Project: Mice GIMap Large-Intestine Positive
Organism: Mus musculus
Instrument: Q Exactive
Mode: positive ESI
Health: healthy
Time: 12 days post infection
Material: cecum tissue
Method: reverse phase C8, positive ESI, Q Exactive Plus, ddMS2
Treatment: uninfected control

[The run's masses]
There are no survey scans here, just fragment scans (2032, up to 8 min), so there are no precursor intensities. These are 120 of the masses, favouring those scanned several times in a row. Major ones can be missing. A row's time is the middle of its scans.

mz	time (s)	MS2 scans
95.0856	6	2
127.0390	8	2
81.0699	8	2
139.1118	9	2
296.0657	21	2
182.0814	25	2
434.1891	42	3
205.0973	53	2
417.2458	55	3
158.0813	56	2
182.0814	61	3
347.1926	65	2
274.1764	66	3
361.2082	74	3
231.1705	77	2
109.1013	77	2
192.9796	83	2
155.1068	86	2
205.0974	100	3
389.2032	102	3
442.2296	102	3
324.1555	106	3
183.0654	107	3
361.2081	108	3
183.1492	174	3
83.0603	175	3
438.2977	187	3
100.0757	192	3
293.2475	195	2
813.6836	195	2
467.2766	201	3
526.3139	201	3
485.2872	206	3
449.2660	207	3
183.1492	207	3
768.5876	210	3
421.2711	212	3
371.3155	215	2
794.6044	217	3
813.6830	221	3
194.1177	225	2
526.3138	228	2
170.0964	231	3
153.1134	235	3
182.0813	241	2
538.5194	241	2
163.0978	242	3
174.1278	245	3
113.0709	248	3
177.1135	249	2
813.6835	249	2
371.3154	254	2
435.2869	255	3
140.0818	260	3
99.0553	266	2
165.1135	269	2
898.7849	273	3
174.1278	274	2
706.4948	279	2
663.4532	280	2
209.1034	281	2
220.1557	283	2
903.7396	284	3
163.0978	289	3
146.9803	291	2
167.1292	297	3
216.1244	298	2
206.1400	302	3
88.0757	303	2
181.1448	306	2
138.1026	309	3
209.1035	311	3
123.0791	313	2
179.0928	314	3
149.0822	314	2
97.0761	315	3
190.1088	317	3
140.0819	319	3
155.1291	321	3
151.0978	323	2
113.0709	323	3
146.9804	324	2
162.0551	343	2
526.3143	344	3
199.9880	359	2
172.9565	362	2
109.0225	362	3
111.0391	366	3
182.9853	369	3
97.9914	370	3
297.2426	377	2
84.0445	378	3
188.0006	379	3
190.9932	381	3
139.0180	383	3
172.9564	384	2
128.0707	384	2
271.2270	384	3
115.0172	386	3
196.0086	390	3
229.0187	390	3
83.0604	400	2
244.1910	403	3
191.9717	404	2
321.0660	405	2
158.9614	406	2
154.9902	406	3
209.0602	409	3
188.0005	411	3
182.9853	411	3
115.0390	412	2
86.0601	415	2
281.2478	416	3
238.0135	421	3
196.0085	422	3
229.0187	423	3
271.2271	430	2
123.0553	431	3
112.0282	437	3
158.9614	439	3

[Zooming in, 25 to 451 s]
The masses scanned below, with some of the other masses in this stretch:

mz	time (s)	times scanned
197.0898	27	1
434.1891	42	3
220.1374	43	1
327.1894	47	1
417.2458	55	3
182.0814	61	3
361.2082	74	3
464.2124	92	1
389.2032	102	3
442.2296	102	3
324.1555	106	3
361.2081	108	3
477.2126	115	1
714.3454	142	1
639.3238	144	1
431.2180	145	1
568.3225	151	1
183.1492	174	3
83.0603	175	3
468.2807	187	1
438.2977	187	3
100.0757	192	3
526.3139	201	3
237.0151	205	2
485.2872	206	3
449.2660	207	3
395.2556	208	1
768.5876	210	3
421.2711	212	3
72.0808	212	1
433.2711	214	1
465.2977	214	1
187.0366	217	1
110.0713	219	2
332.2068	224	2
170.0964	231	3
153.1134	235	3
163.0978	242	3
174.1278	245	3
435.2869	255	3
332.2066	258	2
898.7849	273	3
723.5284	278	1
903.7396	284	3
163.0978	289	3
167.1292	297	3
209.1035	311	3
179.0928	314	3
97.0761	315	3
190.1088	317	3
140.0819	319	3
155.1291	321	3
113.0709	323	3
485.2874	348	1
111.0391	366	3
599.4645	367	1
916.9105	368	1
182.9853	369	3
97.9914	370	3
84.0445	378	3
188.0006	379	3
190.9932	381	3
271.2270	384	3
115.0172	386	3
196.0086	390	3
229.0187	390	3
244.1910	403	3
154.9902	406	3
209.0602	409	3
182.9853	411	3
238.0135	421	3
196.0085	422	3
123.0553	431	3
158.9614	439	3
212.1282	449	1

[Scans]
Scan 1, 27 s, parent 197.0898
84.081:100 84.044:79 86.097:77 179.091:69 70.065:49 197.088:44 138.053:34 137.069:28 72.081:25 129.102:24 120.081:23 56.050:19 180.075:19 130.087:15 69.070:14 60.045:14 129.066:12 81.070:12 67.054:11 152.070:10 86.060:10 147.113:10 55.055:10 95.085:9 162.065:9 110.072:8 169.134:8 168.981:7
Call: Neutral losses: C2H4O2 to 137.069. Small ions: 130.087 C6H12NO2+, 129.102 C6H13N2O+, 129.066 C5H9N2O2+, 86.097 C5H12N+, 86.060 C4H8NO+, 84.081 C5H10N+, 84.044 C4H6NO+, 72.081 C4H10N+, 70.065 C4H8N+, 69.070 C5H9+, 67.054 C5H7+, 60.045 C2H6NO+, 56.050 C3H6N+, 55.055 C4H7+. Often a marker: 86.097 (leucine or isoleucine immonium), 84.081 (lysine or pipecolate immonium), 84.044 (glutamate or glutamine fragment); isomers are possible.

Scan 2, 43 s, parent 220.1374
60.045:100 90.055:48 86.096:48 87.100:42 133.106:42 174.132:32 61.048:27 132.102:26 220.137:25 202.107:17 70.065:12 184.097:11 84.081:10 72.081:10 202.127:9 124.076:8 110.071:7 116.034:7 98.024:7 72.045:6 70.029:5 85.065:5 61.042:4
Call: Tentatively Leu-Ser, CC(C)CC(N)C(=O)NC(CO)C(=O)O or a related isomer (C9H18N2O4, [M+H]+). Likely class: Carboxylic acids and derivatives. The selected precursor is its M+1 isotope peak.

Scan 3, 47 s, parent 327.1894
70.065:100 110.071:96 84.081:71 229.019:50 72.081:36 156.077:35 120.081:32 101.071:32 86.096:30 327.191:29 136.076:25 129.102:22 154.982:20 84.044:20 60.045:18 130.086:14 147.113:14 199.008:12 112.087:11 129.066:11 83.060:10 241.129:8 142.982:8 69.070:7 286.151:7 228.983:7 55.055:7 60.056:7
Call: Small ions: 147.113 C6H15N2O2+, 130.086 C6H12NO2+, 129.102 C6H13N2O+, 129.066 C5H9N2O2+, 120.081 C8H10N+, 112.087 C5H10N3+, 110.071 C5H8N3+, 101.071 C4H9N2O+, 86.096 C5H12N+, 84.081 C5H10N+, 84.044 C4H6NO+, 83.060 C4H7N2+, 72.081 C4H10N+, 70.065 C4H8N+, 69.070 C5H9+, 60.045 C2H6NO+, 55.055 C4H7+. Often a marker: 120.081 (phenylalanine immonium), 110.071 (histidine immonium), 86.096 (leucine or isoleucine immonium); isomers are possible.

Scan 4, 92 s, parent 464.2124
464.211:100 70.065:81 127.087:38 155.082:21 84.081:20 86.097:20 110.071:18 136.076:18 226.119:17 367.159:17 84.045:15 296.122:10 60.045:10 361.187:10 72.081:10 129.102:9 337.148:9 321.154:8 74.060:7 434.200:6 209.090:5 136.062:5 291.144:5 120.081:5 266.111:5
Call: Likely formula C19H31N5O7 ([M+Na]+, ion C19H31N5NaO7+). Likely class: Polypeptides. This ion alone may not settle the call.
Assigned peaks:
- 60.045 = C2H6NO+
- 70.065 = C4H8N+
- 72.081 = C4H10N+
- 74.060 = C3H8NO+
- 84.045 = C4H6NO+
- 84.081 = C5H10N+
- 86.097 = C5H12N+
- 110.071 = C5H8N3+
- 120.081 = C8H10N+
- 127.087 = C6H11N2O+
- 129.102 = C6H13N2O+
- 136.062 = C5H6N5+
- 136.076 = C8H10NO+
- 155.082 = C7H11N2O2+
- 209.090 = C8H14N2NaO3+
- 226.119 = C10H16N3O3+
- 266.111 = C10H17N3NaO4+ (C9H14N2O3 lost)
- 296.122 = C11H19N3NaO5+ (C8H12N2O2 lost)
- 321.154 = C13H22N4NaO4+ (C6H9NO3 lost)
- 337.148 = C13H22N4NaO5+ (C6H9NO2 lost)
- 361.187 = C18H25N4O4+
- 367.159 = C14H24N4NaO6+ (C5H7NO lost)
- 434.200 = C18H29N5NaO6+ (CH2O lost)
- 464.211 = C19H31N5NaO7+ precursor

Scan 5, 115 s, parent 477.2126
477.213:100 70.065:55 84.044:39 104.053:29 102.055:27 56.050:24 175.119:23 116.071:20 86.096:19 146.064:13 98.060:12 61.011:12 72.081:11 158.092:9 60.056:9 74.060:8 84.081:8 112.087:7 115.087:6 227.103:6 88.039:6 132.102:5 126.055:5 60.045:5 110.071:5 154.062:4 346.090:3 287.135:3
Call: Likely formula C18H32N6O7S ([M+H]+, ion C18H33N6O7S+).
Structure candidates for C18H32N6O7S [M+H]+, most likely first:
- CSCCC(NC(C)=O)C(=O)NC(CCC(=O)O)C(=O)NC(CCCNC(=N)N)C(=O)O (in silico) 11%
- none of these 89%
Assigned peaks:
- 56.050 = C3H6N+
- 60.045 = C2H6NO+
- 61.011 = C2H5S+
- 70.065 = C4H8N+
- 72.081 = C4H10N+
- 74.060 = C3H8NO+
- 84.044 = C4H6NO+
- 84.081 = C5H10N+
- 86.096 = C5H12N+
- 88.039 = C3H6NO2+
- 98.060 = C5H8NO+
- 102.055 = C4H8NO2+
- 104.053 = C4H10NS+
- 110.071 = C5H8N3+
- 112.087 = C5H10N3+
- 115.087 = C5H11N2O+
- 116.071 = C5H10NO2+
- 126.055 = C6H8NO2+
- 132.102 = C6H14NO2+
- 146.064 = C6H12NOS+
- 154.062 = C6H8N3O2+
- 158.092 = C6H12N3O2+
- 175.119 = C6H15N4O2+
- 287.135 = C11H19N4O5+ (C7H14N2O2S lost)
- 477.213 = C18H33N6O7S+ precursor

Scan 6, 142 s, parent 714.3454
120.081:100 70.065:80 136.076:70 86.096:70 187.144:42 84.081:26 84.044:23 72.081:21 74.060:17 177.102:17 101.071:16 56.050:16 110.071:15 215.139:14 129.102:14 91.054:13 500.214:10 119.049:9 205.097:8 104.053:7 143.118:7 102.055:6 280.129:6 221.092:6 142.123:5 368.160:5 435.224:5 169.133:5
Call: Likely formula C34H47N7O10 ([M+H]+, ion C34H48N7O10+).
Structure candidates for C34H47N7O10 [M+H]+, most likely first:
- CC(C)CC(NC(=O)C(N)C(C)O)C(=O)NC(Cc1ccc(O)cc1)C(=O)NCC(=O)NC(Cc1ccccc1)C(=O)NC(CC(N)=O)C(=O)O (in silico) 17%
- none of these 83%
Assigned peaks:
- 56.050 = C3H6N+
- 70.065 = C4H8N+
- 72.081 = C4H10N+
- 74.060 = C3H8NO+
- 84.044 = C4H6NO+
- 84.081 = C5H10N+
- 86.096 = C5H12N+
- 91.054 = C7H7+
- 101.071 = C4H9N2O+
- 102.055 = C4H8NO2+
- 110.071 = C5H8N3+
- 119.049 = C8H7O+
- 120.081 = C8H10N+
- 129.102 = C6H13N2O+
- 136.076 = C8H10NO+
- 142.123 = C8H16NO+
- 143.118 = C7H15N2O+
- 169.133 = C9H17N2O+
- 177.102 = C10H13N2O+
- 187.144 = C9H19N2O2+
- 205.097 = C11H13N2O2+
- 215.139 = C10H19N2O3+
- 221.092 = C11H13N2O3+
- 280.129 = C13H18N3O4+
- 368.160 = C20H22N3O4+
- 500.214 = C24H30N5O7+

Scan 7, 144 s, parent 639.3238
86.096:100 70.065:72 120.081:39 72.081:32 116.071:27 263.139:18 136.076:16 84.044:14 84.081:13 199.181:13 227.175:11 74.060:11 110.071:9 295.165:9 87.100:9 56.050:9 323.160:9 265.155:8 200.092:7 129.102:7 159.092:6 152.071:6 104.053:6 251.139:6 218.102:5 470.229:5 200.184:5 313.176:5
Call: Likely formula C30H46N4O11 ([M+H]+, ion C30H47N4O11+).
Structure candidates for C30H46N4O11 [M+H]+, most likely first:
- CC(C)CC(NC(=O)C(NCC(=O)C(O)C(O)C(O)CO)C(C)O)C(=O)NC(Cc1ccccc1)C(=O)N1CCCC1C(=O)O (in silico) 11%
- CCC(C)C(NC(=O)C(NCC(=O)C(O)C(O)C(O)CO)C(C)O)C(=O)NC(Cc1ccccc1)C(=O)N1CCCC1C(=O)O (in silico) 10%
- none of these 79%
Assigned peaks:
- 56.050 = C3H6N+
- 70.065 = C4H8N+
- 72.081 = C4H10N+
- 74.060 = C3H8NO+
- 84.044 = C4H6NO+
- 84.081 = C5H10N+
- 86.096 = C5H12N+
- 110.071 = C5H8N3+
- 116.071 = C5H10NO2+
- 120.081 = C8H10N+
- 129.102 = C6H13N2O+
- 136.076 = C8H10NO+
- 152.071 = C8H10NO2+
- 159.092 = C10H11N2+
- 199.181 = C11H23N2O+
- 200.092 = C9H14NO4+
- 218.102 = C9H16NO5+
- 227.175 = C12H23N2O2+
- 251.139 = C13H19N2O3+
- 263.139 = C14H19N2O3+
- 265.155 = C14H21N2O3+
- 295.165 = C15H23N2O4+
- 313.176 = C15H25N2O5+
- 323.160 = C16H23N2O5+

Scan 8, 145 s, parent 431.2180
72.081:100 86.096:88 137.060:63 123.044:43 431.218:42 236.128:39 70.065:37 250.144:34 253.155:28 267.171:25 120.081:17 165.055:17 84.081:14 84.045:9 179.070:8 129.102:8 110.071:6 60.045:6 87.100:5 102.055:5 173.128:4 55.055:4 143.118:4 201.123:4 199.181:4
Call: Likely formula C23H30N2O6 ([M+H]+, ion C23H31N2O6+).
Structure candidates for C23H30N2O6 [M+H]+, most likely first:
- COc1cc(CCC(=O)NCCCCNC(=O)CCc2ccc(O)c(O)c2)ccc1O (in silico) 20%
- COc1ccc(CCC(=O)NCCCCNC(=O)CCc2ccc(O)c(O)c2)cc1O (in silico) 3%
- none of these 77%
Assigned peaks:
- 55.055 = C4H7+
- 60.045 = C2H6NO+
- 70.065 = C4H8N+
- 72.081 = C4H10N+
- 84.045 = C4H6NO+
- 84.081 = C5H10N+
- 86.096 = C5H12N+
- 102.055 = C4H8NO2+
- 120.081 = C8H10N+
- 123.044 = C7H7O2+
- 129.102 = C6H13N2O+
- 137.060 = C8H9O2+
- 143.118 = C7H15N2O+
- 165.055 = C9H9O3+
- 173.128 = C8H17N2O2+
- 179.070 = C10H11O3+
- 199.181 = C11H23N2O+
- 201.123 = C9H17N2O3+
- 236.128 = C13H18NO3+ (C10H13NO3 lost)
- 250.144 = C14H20NO3+ (C9H11NO3 lost)
- 253.155 = C13H21N2O3+ (C10H10O3 lost)
- 267.171 = C14H23N2O3+ (C9H8O3 lost)
- 431.218 = C23H31N2O6+ precursor

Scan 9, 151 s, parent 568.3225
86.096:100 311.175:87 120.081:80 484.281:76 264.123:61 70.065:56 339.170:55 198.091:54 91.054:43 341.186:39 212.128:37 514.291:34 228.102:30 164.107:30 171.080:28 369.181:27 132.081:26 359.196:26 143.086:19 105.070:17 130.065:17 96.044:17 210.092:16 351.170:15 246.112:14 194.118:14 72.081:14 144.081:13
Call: Neutral losses: 3 H2O to 514.291. Small ions: 164.107 C10H14NO+, 144.081 C10H10N+, 143.086 C11H11+, 132.081 C9H10N+, 130.065 C9H8N+, 120.081 C8H10N+, 105.070 C8H9+, 96.044 C5H6NO+, 91.054 C7H7+, 86.096 C5H12N+, 72.081 C4H10N+, 70.065 C4H8N+. Often a marker: 130.065 (indole methylene), 120.081 (phenylalanine immonium), 91.054 (benzyl or tropylium); isomers are possible.

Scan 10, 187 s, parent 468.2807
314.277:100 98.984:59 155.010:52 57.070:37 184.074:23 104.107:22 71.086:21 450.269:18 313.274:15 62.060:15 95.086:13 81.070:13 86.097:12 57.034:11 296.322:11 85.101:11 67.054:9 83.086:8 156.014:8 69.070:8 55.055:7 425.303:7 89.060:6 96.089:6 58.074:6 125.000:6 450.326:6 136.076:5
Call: Neutral losses: H2O to 450.269. Small ions: 136.076 C8H10NO+, 104.107 C5H14NO+, 95.086 C7H11+, 89.060 C4H9O2+, 86.097 C5H12N+, 85.101 C6H13+, 83.086 C6H11+, 81.070 C6H9+, 71.086 C5H11+, 69.070 C5H9+, 67.054 C5H7+, 62.060 C2H8NO+, 57.070 C4H9+, 57.034 C3H5O+, 55.055 C4H7+. Often a marker: 104.107 (choline); isomers are possible.

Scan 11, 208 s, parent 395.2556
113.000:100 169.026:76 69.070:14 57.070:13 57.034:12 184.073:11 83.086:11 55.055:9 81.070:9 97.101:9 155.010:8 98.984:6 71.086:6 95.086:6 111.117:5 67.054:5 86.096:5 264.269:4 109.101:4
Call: Ranked ion formulas (unconfirmed): C19H40O6P+, score 0.69; C24H36NaO3+, score 0.10. If right, neutral C19H39O6P, [M+H]+. Under C19H40O6P+: assigned ions: 169.026 C4H10O5P+, 155.010 C3H8O5P+, 113.000 CH6O4P+, 111.117 C8H15+, 109.101 C8H13+, 98.984 H4O4P+, 97.101 C7H13+, 95.086 C7H11+, 83.086 C6H11+, 81.070 C6H9+, 71.086 C5H11+, 69.070 C5H9+, 67.054 C5H7+, 57.070 C4H9+, 57.034 C3H5O+, 55.055 C4H7+.

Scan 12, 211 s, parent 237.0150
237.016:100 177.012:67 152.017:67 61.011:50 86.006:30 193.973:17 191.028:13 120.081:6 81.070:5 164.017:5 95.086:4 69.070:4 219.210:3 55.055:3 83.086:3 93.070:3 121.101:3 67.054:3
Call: [M+H]+ of C10H8N2OS2; best candidate, uncertain: 2-(4,5-dihydro-1,3-thiazol-2-yl)-1,3-benzothiazol-6-ol, Oc1ccc2nc(C3=NCCS3)sc2c1. Likely class: Benzothiazoles.
Structure candidates for C10H8N2OS2 [M+H]+, most likely first:
- 2-(4,5-dihydro-1,3-thiazol-2-yl)-1,3-benzothiazol-6-ol, Oc1ccc2nc(C3=NCCS3)sc2c1 52%
- 2-(4,5-dihydro-1,3-thiazol-2-yl)-1,2-benzothiazol-3-one, O=c1c2ccccc2sn1C1=NCCS1 4%
- 2-(4,5-dihydro-1,3-thiazol-2-yl)-1,3-benzothiazol-4-ol, Oc1cccc2sc(C3=NCCS3)nc12 4%
- none of these 40%
Assigned peaks:
- 61.011 = C2H5S+ (C8H4N2OS lost)
- 86.006 = C3H4NS+ (C7H5NOS lost)
- 152.017 = C7H6NOS+ (C3H3NS lost)
- 164.017 = C8H6NOS+ (C2H3NS lost)
- 177.012 = C8H5N2OS+ (C2H4S lost)
- 191.028 = C9H7N2OS+ (CH2S lost)
- 237.016 = C10H9N2OS2+ precursor

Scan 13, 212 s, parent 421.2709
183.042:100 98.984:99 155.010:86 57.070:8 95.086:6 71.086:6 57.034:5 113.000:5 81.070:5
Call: Tentative composition C21H42O6P+.
Assigned peaks:
- 57.034 = C3H5O+
- 57.070 = C4H9+
- 71.086 = C5H11+
- 81.070 = C6H9+
- 95.086 = C7H11+
- 98.984 = H4O4P+
- 113.000 = CH6O4P+
- 155.010 = C3H8O5P+
- 183.042 = C5H12O5P+

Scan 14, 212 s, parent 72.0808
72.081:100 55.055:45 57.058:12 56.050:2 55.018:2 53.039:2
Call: Composition C4H10N+; not identified further.
Assigned peaks:
- 55.055 = C4H7+ (NH3 lost)
- 56.050 = C3H6N+ (CH4 lost)
- 72.081 = C4H10N+ precursor

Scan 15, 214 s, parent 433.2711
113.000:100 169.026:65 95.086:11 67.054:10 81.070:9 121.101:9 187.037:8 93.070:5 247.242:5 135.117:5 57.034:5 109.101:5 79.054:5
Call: Likely formula C22H41O6P ([M+H]+, ion C22H42O6P+).
Structure candidates, most likely first:
- CCCCCCCCC=CCCCCCCCC(=O)OCC1COP(=O)(OC)O1 as [M+H]+ 26%
- CCCCCC=CCC=CCCCCCCC=COCC(O)COP(=O)(O)OC as [M+H]+ (in silico) 9%
- CCCCCCCCC=CCCCCCCCC(=O)OCC(O)COP(=O)(O)OC as [M+H-H2O]+ 3%
- none of these 62%
Assigned peaks:
- 57.034 = C3H5O+
- 67.054 = C5H7+
- 79.054 = C6H7+
- 81.070 = C6H9+
- 93.070 = C7H9+
- 95.086 = C7H11+
- 109.101 = C8H13+
- 113.000 = CH6O4P+
- 121.101 = C9H13+
- 135.117 = C10H15+
- 169.026 = C4H10O5P+
- 187.037 = C4H12O6P+
- 247.242 = C18H31+ (C4H11O6P lost)

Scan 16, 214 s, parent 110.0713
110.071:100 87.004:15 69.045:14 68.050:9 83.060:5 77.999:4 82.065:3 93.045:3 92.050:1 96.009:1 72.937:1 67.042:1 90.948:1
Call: Composition C5H8N3+; not identified further.
Assigned peaks:
- 68.050 = C4H6N+ (CH2N2 lost)
- 69.045 = C3H5N2+ (C2H3N lost)
- 83.060 = C4H7N2+ (HCN lost)
- 93.045 = C5H5N2+ (NH3 lost)
- 110.071 = C5H8N3+ precursor

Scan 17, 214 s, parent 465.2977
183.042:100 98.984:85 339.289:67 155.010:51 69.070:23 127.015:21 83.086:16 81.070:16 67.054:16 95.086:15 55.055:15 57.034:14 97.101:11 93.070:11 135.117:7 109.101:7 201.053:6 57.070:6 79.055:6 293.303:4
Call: Likely formula C23H45O7P ([M+H]+, ion C23H46O7P+). Likely class: Glycerophospholipids.
Structure candidates for C23H45O7P [M+H]+, most likely first:
- CCCCCCCCC=CCCCCCCCC(=O)OCC(O)COP(=O)(O)OCC 47%
- CCCCCCCCC=CCCCCCCCC(=O)OCC(O)COP(=O)(OC)OC 4%
- none of these 49%
Assigned peaks:
- 55.055 = C4H7+
- 57.034 = C3H5O+
- 57.070 = C4H9+
- 67.054 = C5H7+
- 69.070 = C5H9+
- 79.055 = C6H7+
- 81.070 = C6H9+
- 83.086 = C6H11+
- 93.070 = C7H9+
- 95.086 = C7H11+
- 97.101 = C7H13+
- 98.984 = H4O4P+
- 109.101 = C8H13+
- 127.015 = C2H8O4P+
- 135.117 = C10H15+
- 155.010 = C3H8O5P+
- 183.042 = C5H12O5P+
- 201.053 = C5H14O6P+
- 339.289 = C21H39O3+ (C2H7O4P lost)

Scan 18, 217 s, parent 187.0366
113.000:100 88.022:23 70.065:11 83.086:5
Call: Small ions: 70.065 C4H8N+.

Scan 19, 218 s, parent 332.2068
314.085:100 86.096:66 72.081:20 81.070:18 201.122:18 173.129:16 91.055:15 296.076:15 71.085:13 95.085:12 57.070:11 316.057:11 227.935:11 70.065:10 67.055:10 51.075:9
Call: Tentative composition C16H30NO6+. This scan alone may not settle the call.

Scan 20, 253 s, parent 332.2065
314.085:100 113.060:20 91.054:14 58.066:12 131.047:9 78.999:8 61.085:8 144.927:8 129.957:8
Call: Tentative composition C16H30NO6+. This spectrum alone may not be enough to confirm it.

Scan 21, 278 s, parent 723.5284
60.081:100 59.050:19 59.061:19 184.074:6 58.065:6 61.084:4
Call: Composition C40H77NaO7P+; not identified further. This ion alone may not settle the call. Some main peaks are unassigned, so the spectrum may be mixed.

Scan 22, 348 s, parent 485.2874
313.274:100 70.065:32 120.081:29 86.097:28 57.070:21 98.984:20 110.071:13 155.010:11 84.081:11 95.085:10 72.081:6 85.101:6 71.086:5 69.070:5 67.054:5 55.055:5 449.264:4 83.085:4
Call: Small ions: 120.081 C8H10N+, 110.071 C5H8N3+, 95.085 C7H11+, 86.097 C5H12N+, 85.101 C6H13+, 84.081 C5H10N+, 72.081 C4H10N+, 71.086 C5H11+, 70.065 C4H8N+, 69.070 C5H9+, 57.070 C4H9+. Often a marker: 120.081 (phenylalanine immonium), 86.097 (leucine or isoleucine immonium), 70.065 (proline immonium); isomers are possible.

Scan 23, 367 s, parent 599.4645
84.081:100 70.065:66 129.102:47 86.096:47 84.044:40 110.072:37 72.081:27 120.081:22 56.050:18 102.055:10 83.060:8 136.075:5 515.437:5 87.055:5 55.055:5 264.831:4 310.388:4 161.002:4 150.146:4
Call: Small ions: 120.081 C8H10N+, 110.072 C5H8N3+, 102.055 C4H8NO2+, 86.096 C5H12N+, 84.081 C5H10N+, 84.044 C4H6NO+, 83.060 C4H7N2+, 72.081 C4H10N+, 70.065 C4H8N+, 56.050 C3H6N+. Often a marker: 120.081 (phenylalanine immonium), 110.072 (histidine immonium), 86.096 (leucine or isoleucine immonium); isomers are possible.

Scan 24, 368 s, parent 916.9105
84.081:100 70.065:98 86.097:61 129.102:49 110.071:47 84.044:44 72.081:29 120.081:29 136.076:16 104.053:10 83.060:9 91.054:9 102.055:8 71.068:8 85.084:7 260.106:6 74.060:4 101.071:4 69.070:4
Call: Small ions: 136.076 C8H10NO+, 129.102 C6H13N2O+, 120.081 C8H10N+, 110.071 C5H8N3+, 102.055 C4H8NO2+, 91.054 C7H7+, 86.097 C5H12N+, 84.081 C5H10N+, 84.044 C4H6NO+, 83.060 C4H7N2+, 72.081 C4H10N+, 70.065 C4H8N+. Often a marker: 136.076 (tyrosine immonium), 120.081 (phenylalanine immonium), 110.071 (histidine immonium); isomers are possible.

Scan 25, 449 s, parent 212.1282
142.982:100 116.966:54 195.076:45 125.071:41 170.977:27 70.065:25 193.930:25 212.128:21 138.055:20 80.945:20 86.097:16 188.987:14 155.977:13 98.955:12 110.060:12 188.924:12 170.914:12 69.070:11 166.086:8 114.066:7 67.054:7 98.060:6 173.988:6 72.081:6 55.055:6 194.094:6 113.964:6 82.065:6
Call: Tentative composition C11H18NO3+. This ion alone may not settle the call. Some main peaks are unassigned, so the spectrum may be mixed.

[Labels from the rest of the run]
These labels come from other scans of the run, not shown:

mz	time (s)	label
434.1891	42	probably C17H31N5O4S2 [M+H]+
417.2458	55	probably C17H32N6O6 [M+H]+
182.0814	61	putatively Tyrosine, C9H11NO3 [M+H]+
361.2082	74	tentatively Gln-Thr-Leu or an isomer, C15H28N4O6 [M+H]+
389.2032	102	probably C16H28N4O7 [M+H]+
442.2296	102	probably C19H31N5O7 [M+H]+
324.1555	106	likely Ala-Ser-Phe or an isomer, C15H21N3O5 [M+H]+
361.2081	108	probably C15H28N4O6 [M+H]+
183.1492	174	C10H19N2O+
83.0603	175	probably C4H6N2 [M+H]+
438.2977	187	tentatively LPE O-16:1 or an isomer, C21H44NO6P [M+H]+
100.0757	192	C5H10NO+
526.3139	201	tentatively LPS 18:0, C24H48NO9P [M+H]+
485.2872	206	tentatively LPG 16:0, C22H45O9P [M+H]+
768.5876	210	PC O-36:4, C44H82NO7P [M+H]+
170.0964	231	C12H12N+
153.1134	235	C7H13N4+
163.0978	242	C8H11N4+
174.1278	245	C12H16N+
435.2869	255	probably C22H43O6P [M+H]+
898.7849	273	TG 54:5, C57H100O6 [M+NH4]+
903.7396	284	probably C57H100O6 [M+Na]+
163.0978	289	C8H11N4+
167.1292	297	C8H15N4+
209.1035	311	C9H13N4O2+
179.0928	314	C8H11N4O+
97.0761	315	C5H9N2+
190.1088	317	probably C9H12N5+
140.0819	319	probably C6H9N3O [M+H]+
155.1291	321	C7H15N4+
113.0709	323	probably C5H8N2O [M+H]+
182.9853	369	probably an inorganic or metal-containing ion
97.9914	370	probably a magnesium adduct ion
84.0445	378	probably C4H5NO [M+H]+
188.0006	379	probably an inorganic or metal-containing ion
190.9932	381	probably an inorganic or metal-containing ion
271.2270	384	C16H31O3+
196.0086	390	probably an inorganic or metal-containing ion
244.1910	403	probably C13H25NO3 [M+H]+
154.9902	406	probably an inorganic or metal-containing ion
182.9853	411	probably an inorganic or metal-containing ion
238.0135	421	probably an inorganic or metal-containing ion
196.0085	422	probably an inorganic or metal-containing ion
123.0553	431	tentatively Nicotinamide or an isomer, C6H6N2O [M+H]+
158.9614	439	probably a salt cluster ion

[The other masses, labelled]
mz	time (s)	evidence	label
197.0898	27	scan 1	not assigned
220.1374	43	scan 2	perhaps an isotope peak of C9H19N2O4+
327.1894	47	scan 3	not assigned
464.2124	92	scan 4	probably C19H31N5O7 [M+Na]+
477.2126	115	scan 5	probably C18H32N6O7S [M+H]+
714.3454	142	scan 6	probably C34H47N7O10 [M+H]+
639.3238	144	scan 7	probably C30H46N4O11 [M+H]+
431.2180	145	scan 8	probably C23H30N2O6 [M+H]+
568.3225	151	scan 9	not assigned
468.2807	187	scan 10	not assigned
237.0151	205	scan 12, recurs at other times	tentatively 2-(4,5-dihydro-1,3-thiazol-2-yl)-1,3-benzothiazol-6-ol, C10H8N2OS2 [M+H]+ (perhaps background, or a peak's tail)
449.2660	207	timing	probably [M+H-2H2O]+ of the molecule that gives 485.2872 (tentatively LPG 16:0)
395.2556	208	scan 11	not assigned
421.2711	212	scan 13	tentatively C21H42O6P+
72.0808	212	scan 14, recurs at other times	C4H10N+ (perhaps background, or a peak's tail)
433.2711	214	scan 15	probably C22H41O6P [M+H]+
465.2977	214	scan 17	probably C23H45O7P [M+H]+
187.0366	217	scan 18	not assigned
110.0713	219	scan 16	C5H8N3+
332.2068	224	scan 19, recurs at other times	tentatively C16H30NO6+ (perhaps background, or a peak's tail)
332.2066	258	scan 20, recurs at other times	tentatively C16H30NO6+ (perhaps background, or a peak's tail)
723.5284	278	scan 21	probably C40H77NaO7P+ (the spectrum may be mixed)
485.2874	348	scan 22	not assigned
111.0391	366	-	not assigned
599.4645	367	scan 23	not assigned
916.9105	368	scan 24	not assigned
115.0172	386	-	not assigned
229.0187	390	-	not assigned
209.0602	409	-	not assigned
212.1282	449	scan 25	tentatively C11H18NO3+ (the spectrum may be mixed)

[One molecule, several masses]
- At 206 s, 2 masses probably come from one molecule, tentatively LPG 16:0 (C22H45O9P): 485.2872 [M+H]+ and 449.2660 [M+H-2H2O]+.